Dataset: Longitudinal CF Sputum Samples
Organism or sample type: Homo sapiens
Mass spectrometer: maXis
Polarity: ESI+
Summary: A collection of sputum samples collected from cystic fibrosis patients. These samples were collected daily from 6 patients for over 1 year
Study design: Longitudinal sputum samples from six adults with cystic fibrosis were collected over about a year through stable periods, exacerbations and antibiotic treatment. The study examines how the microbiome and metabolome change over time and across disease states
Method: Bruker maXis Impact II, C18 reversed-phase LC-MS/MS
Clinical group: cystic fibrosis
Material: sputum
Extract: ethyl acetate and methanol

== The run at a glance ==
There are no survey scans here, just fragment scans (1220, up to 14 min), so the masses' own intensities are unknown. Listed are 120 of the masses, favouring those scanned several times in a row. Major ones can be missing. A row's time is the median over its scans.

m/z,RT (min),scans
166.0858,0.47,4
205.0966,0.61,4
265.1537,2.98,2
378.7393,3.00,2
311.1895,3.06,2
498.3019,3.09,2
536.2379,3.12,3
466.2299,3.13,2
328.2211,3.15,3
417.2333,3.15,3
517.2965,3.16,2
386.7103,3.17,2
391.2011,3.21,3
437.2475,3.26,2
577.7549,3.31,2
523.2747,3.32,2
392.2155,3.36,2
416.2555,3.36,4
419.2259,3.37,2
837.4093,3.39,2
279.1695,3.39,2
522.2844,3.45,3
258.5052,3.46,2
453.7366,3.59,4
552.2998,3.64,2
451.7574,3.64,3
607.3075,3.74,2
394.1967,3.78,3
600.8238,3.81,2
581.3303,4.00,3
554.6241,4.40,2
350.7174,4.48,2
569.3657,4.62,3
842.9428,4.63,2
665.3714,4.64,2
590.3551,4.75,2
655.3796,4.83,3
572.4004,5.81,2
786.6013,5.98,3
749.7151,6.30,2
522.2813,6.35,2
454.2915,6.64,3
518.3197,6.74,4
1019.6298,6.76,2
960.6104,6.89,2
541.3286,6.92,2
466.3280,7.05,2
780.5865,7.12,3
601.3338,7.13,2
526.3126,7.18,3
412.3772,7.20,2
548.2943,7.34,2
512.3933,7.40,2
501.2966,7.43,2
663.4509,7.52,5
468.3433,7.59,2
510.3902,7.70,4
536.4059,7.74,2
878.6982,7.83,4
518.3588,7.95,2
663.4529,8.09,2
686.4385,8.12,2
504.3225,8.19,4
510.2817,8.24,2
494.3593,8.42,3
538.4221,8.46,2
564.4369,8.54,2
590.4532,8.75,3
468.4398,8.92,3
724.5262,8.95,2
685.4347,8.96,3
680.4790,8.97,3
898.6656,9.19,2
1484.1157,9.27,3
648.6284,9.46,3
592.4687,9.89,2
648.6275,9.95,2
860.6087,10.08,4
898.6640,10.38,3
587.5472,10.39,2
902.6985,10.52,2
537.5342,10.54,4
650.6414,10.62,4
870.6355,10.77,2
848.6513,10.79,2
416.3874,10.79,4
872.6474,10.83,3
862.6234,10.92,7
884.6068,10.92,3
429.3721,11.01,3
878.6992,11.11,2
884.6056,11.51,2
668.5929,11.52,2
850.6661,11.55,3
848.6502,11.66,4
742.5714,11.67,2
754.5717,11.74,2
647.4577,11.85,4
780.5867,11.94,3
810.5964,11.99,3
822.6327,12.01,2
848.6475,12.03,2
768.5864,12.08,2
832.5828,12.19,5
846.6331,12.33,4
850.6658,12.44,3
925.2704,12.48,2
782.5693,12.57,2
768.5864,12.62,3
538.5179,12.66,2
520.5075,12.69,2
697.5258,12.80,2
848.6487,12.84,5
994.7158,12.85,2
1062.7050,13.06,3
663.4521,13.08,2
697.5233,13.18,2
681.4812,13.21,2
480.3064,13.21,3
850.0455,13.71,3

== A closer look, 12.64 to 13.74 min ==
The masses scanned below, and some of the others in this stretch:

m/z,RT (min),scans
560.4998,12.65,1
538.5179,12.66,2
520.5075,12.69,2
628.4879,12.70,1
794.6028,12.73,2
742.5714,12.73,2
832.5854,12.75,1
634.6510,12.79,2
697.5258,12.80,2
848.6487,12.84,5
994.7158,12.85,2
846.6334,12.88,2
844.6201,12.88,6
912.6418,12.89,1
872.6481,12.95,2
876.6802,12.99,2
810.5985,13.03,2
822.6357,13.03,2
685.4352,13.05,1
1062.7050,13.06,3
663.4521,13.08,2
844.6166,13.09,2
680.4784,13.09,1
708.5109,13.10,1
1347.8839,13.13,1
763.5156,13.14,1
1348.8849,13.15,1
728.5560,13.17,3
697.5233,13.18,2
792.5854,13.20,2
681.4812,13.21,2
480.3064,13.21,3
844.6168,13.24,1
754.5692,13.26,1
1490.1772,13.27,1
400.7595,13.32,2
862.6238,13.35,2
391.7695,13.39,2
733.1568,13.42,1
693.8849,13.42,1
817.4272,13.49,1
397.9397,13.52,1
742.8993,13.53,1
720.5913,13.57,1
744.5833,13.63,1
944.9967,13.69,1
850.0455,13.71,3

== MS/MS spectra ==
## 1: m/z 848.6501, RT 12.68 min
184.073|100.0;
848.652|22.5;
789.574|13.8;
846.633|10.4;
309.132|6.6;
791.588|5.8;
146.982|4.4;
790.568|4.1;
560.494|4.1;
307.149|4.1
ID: Ion formula probably C48H92NNaO7P+. Estimated probability 0.78. Class: Glycerophospholipids. This scan alone may not settle the call.
Peak formulas, by exact mass:
m/z 848.652 precursor
m/z 791.588 C45H85NaO7P+
m/z 790.568 C44H82NNaO7P+
m/z 789.574 C45H83NaO7P+
m/z 146.982 C2H5NaO4P+

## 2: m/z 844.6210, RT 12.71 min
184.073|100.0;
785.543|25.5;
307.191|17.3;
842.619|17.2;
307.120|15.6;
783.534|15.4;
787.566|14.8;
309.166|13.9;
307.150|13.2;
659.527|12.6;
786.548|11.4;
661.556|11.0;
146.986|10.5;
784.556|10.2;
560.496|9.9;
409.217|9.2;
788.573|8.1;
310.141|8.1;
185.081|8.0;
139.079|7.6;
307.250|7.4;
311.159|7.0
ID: Tentatively the lipid PC 42:6 (C50H88NO8P, [M+H-H2O]+). Estimated probability 0.53.
Peak formulas, by exact mass:
m/z 785.543 C47H78O7P+
m/z 659.527 C44H69NO3+•
m/z 310.141 C12H25NO6P+
m/z 307.120 C19H17NO3+•

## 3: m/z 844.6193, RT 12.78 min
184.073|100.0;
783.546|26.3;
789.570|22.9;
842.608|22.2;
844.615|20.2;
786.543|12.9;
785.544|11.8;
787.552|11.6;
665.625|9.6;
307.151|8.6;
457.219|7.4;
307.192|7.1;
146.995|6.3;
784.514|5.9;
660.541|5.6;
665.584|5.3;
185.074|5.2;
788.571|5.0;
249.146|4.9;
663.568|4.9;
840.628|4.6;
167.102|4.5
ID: Ion formula probably C50H87NO7P+. Estimated probability 0.58.
Peak formulas, by exact mass:
m/z 787.552 C46H78NO7P+•
m/z 786.543 C46H77NO7P+
m/z 785.544 C47H78O7P+

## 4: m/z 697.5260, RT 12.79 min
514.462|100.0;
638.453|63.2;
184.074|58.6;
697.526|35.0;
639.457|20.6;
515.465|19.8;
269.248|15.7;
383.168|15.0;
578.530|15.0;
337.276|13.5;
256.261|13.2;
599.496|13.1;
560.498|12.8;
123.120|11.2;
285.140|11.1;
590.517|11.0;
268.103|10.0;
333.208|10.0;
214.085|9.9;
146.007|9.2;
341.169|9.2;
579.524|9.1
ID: Tentatively the lipid SM 34:4;O2 (C39H73N2O6P, [M+H]+). Estimated probability 0.65.
Peak formulas, by exact mass:
m/z 697.526 precursor
m/z 638.453 C36H65NO6P+
m/z 514.462 C34H60NO2+
m/z 214.085 C13H12NO2+

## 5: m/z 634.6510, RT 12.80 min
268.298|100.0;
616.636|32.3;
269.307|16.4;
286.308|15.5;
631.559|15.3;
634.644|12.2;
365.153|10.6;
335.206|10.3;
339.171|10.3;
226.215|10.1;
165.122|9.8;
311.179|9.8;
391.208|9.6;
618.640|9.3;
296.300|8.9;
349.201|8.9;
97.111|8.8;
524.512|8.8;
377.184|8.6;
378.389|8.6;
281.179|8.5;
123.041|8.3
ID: Composition C42H84NO2+; not identified further. This scan alone may not settle the call. Estimated probability 0.91.
Peak formulas, by exact mass:
m/z 634.644 precursor
m/z 616.636 C42H82NO+
m/z 268.298 C18H38N+
m/z 226.215 C14H28NO+

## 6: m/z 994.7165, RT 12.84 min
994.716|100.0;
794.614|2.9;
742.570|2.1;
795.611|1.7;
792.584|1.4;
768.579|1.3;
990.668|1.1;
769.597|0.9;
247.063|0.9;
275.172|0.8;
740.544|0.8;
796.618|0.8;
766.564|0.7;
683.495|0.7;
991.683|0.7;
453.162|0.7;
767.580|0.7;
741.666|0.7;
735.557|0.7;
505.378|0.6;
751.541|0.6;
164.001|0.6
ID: Probably Hex2Cer 42:2;O2, C54H101NO13, as [M+Na]+. Another ion of the same compound would help confirm this. Estimated probability 0.71.
Peak formulas, by exact mass:
m/z 994.716 precursor
m/z 794.614 C46H84NO9+
m/z 769.597 C41H85O12+
m/z 768.579 C40H82NO12+
m/z 766.564 C40H80NO12+
m/z 742.570 C44H79NaO7+•
m/z 735.557 C40H79O11+

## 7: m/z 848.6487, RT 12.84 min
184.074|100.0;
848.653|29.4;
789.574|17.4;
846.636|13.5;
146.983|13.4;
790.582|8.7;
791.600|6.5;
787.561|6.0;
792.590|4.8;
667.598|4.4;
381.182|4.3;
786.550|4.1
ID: Ion formula probably C50H91NO7P+. This scan alone may not settle the call.

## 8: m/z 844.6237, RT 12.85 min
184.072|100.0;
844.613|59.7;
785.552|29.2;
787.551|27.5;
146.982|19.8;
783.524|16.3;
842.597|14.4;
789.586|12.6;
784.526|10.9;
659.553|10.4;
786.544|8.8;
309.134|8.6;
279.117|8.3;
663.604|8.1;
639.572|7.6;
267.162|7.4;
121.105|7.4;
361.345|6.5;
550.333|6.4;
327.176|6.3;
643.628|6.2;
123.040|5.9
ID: Ion formula probably C50H87NO7P+. This scan alone may not settle the call. Estimated probability 0.68.
Peak formulas, by exact mass:
m/z 844.613 precursor
m/z 787.551 C46H78NO7P+•
m/z 361.345 C25H45O+
m/z 279.117 C22H15+

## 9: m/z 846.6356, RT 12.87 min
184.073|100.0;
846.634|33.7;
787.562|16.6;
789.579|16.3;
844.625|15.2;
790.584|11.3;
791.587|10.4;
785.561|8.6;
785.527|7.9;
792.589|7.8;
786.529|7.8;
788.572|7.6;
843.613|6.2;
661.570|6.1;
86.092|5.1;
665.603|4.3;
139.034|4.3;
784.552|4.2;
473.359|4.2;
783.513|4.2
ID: Probably PC O-42:7, C50H88NO7P, as [M+H]+. Estimated probability 0.75.
Peak formulas, by exact mass:
m/z 846.634 precursor
m/z 792.589 C46H83NO7P+
m/z 787.562 C47H80O7P+
m/z 661.570 C49H73+
m/z 473.359 C30H49O4+

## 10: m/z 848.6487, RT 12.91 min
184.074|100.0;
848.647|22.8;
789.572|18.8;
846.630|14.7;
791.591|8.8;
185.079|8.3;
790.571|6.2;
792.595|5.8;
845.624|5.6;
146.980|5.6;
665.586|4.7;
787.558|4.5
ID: Ion formula probably C50H91NO7P+. This scan alone may not settle the call.

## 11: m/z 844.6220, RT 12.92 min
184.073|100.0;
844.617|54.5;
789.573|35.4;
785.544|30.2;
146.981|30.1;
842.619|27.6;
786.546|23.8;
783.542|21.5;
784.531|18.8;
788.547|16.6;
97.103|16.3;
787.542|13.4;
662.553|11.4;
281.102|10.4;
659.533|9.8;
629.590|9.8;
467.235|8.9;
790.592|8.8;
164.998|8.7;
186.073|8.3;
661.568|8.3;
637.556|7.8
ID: Ion formula probably C50H87NO7P+. This scan alone may not settle the call.

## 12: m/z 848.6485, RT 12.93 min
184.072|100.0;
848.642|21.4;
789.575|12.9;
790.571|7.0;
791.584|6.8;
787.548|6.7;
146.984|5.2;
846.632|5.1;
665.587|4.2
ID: Tentatively the lipid PC O-42:6 (C50H90NO7P, [M+H]+). This scan alone may not settle the call. Estimated probability 0.69.
Peak formulas, by exact mass:
m/z 848.642 precursor
m/z 790.571 C46H81NO7P+
m/z 789.575 C47H82O7P+
m/z 146.984 C4H4O4P+

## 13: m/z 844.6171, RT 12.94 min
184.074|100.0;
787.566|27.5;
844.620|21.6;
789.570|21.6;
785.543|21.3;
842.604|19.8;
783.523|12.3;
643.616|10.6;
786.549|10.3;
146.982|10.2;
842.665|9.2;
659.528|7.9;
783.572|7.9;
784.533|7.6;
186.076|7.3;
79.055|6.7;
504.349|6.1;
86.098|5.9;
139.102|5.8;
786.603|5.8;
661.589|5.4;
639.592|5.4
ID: Ion formula probably C48H88NNaO7P+. Estimated probability 0.55.
Peak formulas, by exact mass:
m/z 844.620 precursor
m/z 786.549 C45H80NaO7P+•
m/z 785.543 C45H79NaO7P+
m/z 643.616 C47H79+

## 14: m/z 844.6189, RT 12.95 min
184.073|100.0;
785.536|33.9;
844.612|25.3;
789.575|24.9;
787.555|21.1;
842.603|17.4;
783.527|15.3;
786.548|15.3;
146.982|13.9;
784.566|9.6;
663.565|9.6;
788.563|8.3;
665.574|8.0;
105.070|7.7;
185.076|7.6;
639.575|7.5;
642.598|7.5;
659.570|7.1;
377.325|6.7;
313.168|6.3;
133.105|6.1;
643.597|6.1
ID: Tentatively the lipid PC O-42:8 (C50H86NO7P, [M+H]+). Estimated probability 0.58.
Peak formulas, by exact mass:
m/z 844.612 precursor
m/z 789.575 C47H82O7P+
m/z 663.565 C38H80O6P+
m/z 659.570 C39H80O5P+
m/z 643.597 C43H79O3+
m/z 105.070 C8H9+

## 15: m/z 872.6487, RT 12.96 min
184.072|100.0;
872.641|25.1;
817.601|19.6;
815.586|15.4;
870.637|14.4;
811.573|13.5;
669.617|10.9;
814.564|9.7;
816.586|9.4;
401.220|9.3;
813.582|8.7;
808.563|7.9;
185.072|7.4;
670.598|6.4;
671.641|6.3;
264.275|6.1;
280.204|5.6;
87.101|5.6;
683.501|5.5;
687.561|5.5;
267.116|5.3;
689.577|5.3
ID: Tentatively the lipid PC 44:6 (C52H92NO8P, [M+H-H2O]+). Estimated probability 0.58.
Peak formulas, by exact mass:
m/z 816.586 C48H83NO7P+
m/z 669.617 C45H81O3+
m/z 267.116 C21H15+

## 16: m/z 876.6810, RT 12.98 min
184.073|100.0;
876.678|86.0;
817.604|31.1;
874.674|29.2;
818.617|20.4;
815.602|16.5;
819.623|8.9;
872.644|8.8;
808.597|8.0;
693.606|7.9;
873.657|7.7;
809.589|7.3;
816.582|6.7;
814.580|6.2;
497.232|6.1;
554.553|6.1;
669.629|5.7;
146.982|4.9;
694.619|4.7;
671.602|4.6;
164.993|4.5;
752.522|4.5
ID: Likely formula C52H94NO7P ([M+H]+, ion C52H95NO7P+). Estimated probability 0.75. Class: Glycerophospholipids.
Peak formulas, by exact mass:
m/z 819.623 C49H88O7P+
m/z 818.617 C49H87O7P+•
m/z 817.604 C49H86O7P+

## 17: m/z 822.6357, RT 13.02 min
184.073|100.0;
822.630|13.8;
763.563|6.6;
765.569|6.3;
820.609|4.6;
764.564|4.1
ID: Probably PC O-40:5, C48H88NO7P, as [M+H]+. This scan alone may not settle the call. Estimated probability 0.87.
Peak formulas, by exact mass:
m/z 822.630 precursor
m/z 763.563 C45H80O7P+

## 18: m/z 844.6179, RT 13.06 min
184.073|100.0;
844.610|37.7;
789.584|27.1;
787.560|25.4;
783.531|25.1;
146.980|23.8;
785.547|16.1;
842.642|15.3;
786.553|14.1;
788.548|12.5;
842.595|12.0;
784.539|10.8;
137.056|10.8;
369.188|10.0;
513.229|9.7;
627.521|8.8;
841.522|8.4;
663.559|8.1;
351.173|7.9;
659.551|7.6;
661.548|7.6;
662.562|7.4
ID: Ion formula probably C50H87NO7P+. This scan alone may not settle the call. Estimated probability 0.72.
Peak formulas, by exact mass:
m/z 844.610 precursor
m/z 787.560 C47H80O7P+
m/z 786.553 C47H79O7P+•
m/z 785.547 C47H78O7P+
m/z 784.539 C47H77O7P+•
m/z 351.173 C26H23O+

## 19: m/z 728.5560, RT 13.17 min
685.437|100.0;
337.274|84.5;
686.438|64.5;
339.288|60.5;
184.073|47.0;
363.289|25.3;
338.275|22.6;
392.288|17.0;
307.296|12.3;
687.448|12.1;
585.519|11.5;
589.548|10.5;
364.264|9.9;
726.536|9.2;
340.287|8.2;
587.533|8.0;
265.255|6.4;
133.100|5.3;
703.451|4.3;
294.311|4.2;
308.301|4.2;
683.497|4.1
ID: Composition C41H79NO7P+; not identified further.

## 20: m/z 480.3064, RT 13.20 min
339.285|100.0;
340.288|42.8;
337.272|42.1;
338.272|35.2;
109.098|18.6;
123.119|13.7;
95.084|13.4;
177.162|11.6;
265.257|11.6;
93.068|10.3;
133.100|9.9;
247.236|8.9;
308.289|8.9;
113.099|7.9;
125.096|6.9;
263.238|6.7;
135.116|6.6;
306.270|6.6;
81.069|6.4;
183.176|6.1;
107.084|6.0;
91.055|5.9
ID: Composition C23H47NO7P+; not identified further.

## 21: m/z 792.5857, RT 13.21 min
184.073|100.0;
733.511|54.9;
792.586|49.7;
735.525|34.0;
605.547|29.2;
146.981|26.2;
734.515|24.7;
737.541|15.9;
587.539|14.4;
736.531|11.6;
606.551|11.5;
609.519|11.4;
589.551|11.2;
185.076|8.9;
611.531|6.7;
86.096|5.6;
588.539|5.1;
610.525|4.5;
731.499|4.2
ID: Tentatively the lipid PC O-38:6 (C46H82NO7P, [M+H]+). This scan alone may not settle the call. Estimated probability 0.60.
Peak formulas, by exact mass:
m/z 792.586 precursor
m/z 733.511 C43H74O7P+
m/z 605.547 C39H73O4+
m/z 589.551 C39H73O3+
m/z 587.539 C39H71O3+
m/z 86.096 C5H12N+

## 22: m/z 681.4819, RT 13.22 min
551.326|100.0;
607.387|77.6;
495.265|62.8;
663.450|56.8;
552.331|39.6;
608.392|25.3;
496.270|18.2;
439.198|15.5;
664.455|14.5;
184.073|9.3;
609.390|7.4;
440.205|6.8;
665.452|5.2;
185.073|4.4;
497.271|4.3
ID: Tentatively Tris(2,4-di-tert-butylphenyl)phosphate, CC(C)(C)c1ccc(OP(=O)(Oc2ccc(C(C)(C)C)cc2C(C)(C)C)Oc2ccc(C(C)(C)C)cc2C(C)(C)C)c(C(C)(C)C)c1 (C42H63O4P, [M+NH4]+). What was isolated is the M+1 isotope of that ion. Estimated probability 0.66.

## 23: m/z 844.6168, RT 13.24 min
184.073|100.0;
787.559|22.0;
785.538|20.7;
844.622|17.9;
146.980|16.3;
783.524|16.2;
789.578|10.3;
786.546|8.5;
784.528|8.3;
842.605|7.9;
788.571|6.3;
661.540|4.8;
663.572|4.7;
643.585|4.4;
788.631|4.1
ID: Ion formula probably C48H88NNaO7P+. Estimated probability 0.52.
Peak formulas, by exact mass:
m/z 844.622 precursor
m/z 789.578 C47H82O7P+
m/z 787.559 C45H81NaO7P+
m/z 663.572 C45H75O3+
m/z 146.980 C2H5NaO4P+

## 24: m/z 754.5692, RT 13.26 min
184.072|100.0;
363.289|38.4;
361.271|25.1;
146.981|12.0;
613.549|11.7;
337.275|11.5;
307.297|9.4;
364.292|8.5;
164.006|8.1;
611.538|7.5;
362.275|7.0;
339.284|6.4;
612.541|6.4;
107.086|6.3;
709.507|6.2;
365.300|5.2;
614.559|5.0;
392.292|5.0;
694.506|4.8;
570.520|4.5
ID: Ion formula probably C43H81NO7P+. Estimated probability 0.72. Class: Glycerophospholipids.
Peak formulas, by exact mass:
m/z 614.559 C37H77NO3P+
m/z 611.538 C41H71O3+
m/z 363.289 C23H39O3+
m/z 361.271 C23H37O3+
m/z 337.275 C24H35N+•
m/z 307.297 C21H39O+
m/z 107.086 C8H11+

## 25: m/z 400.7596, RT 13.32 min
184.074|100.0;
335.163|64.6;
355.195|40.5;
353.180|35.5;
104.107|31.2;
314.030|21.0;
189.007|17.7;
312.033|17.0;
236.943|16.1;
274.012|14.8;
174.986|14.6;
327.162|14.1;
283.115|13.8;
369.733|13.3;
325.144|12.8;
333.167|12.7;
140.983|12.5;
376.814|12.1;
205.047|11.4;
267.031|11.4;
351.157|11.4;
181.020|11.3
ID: Fragments with one fitting formula: 104.107 C5H14NO+. Possible markers: 104.107 (choline).

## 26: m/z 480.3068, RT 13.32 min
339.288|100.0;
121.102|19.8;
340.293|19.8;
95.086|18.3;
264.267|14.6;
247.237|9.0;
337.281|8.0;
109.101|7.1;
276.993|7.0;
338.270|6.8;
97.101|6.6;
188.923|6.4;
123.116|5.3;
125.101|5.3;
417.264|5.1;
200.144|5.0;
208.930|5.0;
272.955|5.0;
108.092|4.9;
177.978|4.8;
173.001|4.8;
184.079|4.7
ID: Level 3: LPE 18:1 | C23H46NO7P | [M+H]+. Double-bond position and branching are not determined.
Peak formulas, by exact mass:
m/z 339.288 C21H39O3+
m/z 264.267 C18H34N+
m/z 123.116 C9H15+
m/z 121.102 C9H13+
m/z 109.101 C8H13+
m/z 97.101 C7H13+
m/z 95.086 C7H11+

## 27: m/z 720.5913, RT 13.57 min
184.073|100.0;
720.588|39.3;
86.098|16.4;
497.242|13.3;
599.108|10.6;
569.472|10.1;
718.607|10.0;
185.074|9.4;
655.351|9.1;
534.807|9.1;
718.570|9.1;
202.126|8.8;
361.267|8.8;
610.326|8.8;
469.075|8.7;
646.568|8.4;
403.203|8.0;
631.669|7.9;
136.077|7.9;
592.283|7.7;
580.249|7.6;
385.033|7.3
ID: Lipid: PC O-32:0 (C40H82NO7P, [M+H]+).

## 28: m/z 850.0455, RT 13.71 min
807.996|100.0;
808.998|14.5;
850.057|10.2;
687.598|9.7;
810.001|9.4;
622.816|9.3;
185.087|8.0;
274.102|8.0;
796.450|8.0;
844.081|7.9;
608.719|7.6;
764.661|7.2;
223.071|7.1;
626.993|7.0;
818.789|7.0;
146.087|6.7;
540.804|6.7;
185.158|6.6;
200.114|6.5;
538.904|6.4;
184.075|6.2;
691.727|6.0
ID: Neutral losses: C3H6 to 807.996.

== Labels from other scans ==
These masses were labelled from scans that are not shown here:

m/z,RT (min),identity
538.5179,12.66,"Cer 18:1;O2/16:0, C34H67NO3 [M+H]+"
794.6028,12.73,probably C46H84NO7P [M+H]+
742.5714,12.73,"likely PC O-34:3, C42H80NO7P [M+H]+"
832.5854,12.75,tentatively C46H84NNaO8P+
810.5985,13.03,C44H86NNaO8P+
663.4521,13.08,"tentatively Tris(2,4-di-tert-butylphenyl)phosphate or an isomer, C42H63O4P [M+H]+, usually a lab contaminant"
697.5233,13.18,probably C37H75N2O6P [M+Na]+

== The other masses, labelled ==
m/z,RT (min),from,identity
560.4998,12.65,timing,probably [M+Na]+ of the molecule that gives 538.5179 (Cer 18:1;O2/16:0)
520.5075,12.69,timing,probably [M+H-H2O]+ of the molecule that gives 538.5179 (Cer 18:1;O2/16:0)
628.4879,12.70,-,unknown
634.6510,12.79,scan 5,probably C42H84NO2+
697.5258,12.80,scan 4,"tentatively SM 34:4;O2, C39H73N2O6P [M+H]+"
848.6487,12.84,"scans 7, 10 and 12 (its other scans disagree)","tentatively PC O-42:6, C50H90NO7P [M+H]+"
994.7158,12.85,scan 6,"likely Hex2Cer 42:2;O2, C54H101NO13 [M+Na]+"
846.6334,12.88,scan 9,"likely PC O-42:7, C50H88NO7P [M+H]+"
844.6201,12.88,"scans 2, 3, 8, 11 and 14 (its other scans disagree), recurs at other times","tentatively PC 42:6, C50H88NO8P [M+H-H2O]+ (perhaps background, or a peak's tail)"
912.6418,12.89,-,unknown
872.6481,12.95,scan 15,"tentatively PC 44:6, C52H92NO8P [M+H-H2O]+"
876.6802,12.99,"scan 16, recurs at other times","probably C52H94NO7P [M+H]+ (perhaps background, or a peak's tail)"
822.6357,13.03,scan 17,"likely PC O-40:5, C48H88NO7P [M+H]+"
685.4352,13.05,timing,"probably [M+Na]+ of the molecule that gives 663.4521 (tentatively Tris(2,4-di-tert-butylphenyl)phosphate or an isomer), usually a lab contaminant"
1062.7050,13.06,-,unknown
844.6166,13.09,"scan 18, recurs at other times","tentatively C50H87NO7P+ (perhaps background, or a peak's tail)"
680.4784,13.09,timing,"probably [M+NH4]+ of the molecule that gives 663.4521 (tentatively Tris(2,4-di-tert-butylphenyl)phosphate or an isomer), usually a lab contaminant"
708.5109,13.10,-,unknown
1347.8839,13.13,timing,"probably [2M+Na]+ of the molecule that gives 663.4521 (tentatively Tris(2,4-di-tert-butylphenyl)phosphate or an isomer), usually a lab contaminant"
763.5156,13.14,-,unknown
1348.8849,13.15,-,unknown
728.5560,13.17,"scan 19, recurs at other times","probably C41H79NO7P+ (perhaps background, or a peak's tail)"
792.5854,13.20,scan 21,"tentatively PC O-38:6, C46H82NO7P [M+H]+"
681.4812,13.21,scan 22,perhaps an isotope peak of C42H67NO4P+
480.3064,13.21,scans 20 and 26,"LPE 18:1, C23H46NO7P [M+H]+"
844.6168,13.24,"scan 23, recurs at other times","tentatively C48H88NNaO7P+ (perhaps background, or a peak's tail)"
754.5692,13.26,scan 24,tentatively C43H81NO7P+
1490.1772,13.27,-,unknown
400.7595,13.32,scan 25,unknown
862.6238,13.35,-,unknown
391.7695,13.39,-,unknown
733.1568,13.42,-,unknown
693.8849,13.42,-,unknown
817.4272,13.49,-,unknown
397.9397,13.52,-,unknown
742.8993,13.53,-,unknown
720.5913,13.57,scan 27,"PC O-32:0, C40H82NO7P [M+H]+"
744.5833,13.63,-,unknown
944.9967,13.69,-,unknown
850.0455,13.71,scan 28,unknown

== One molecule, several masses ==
- At 12.66 min, 3 masses probably come from one molecule, Cer 18:1;O2/16:0 (C34H67NO3): 538.5179 [M+H]+, 560.4998 [M+Na]+ and 520.5075 [M+H-H2O]+.
- At 13.08 min, 4 masses probably come from one molecule, tentatively Tris(2,4-di-tert-butylphenyl)phosphate or an isomer (C42H63O4P), usually a lab contaminant: 663.4521 [M+H]+, 685.4352 [M+Na]+, 680.4784 [M+NH4]+ and 1347.8839 [2M+Na]+.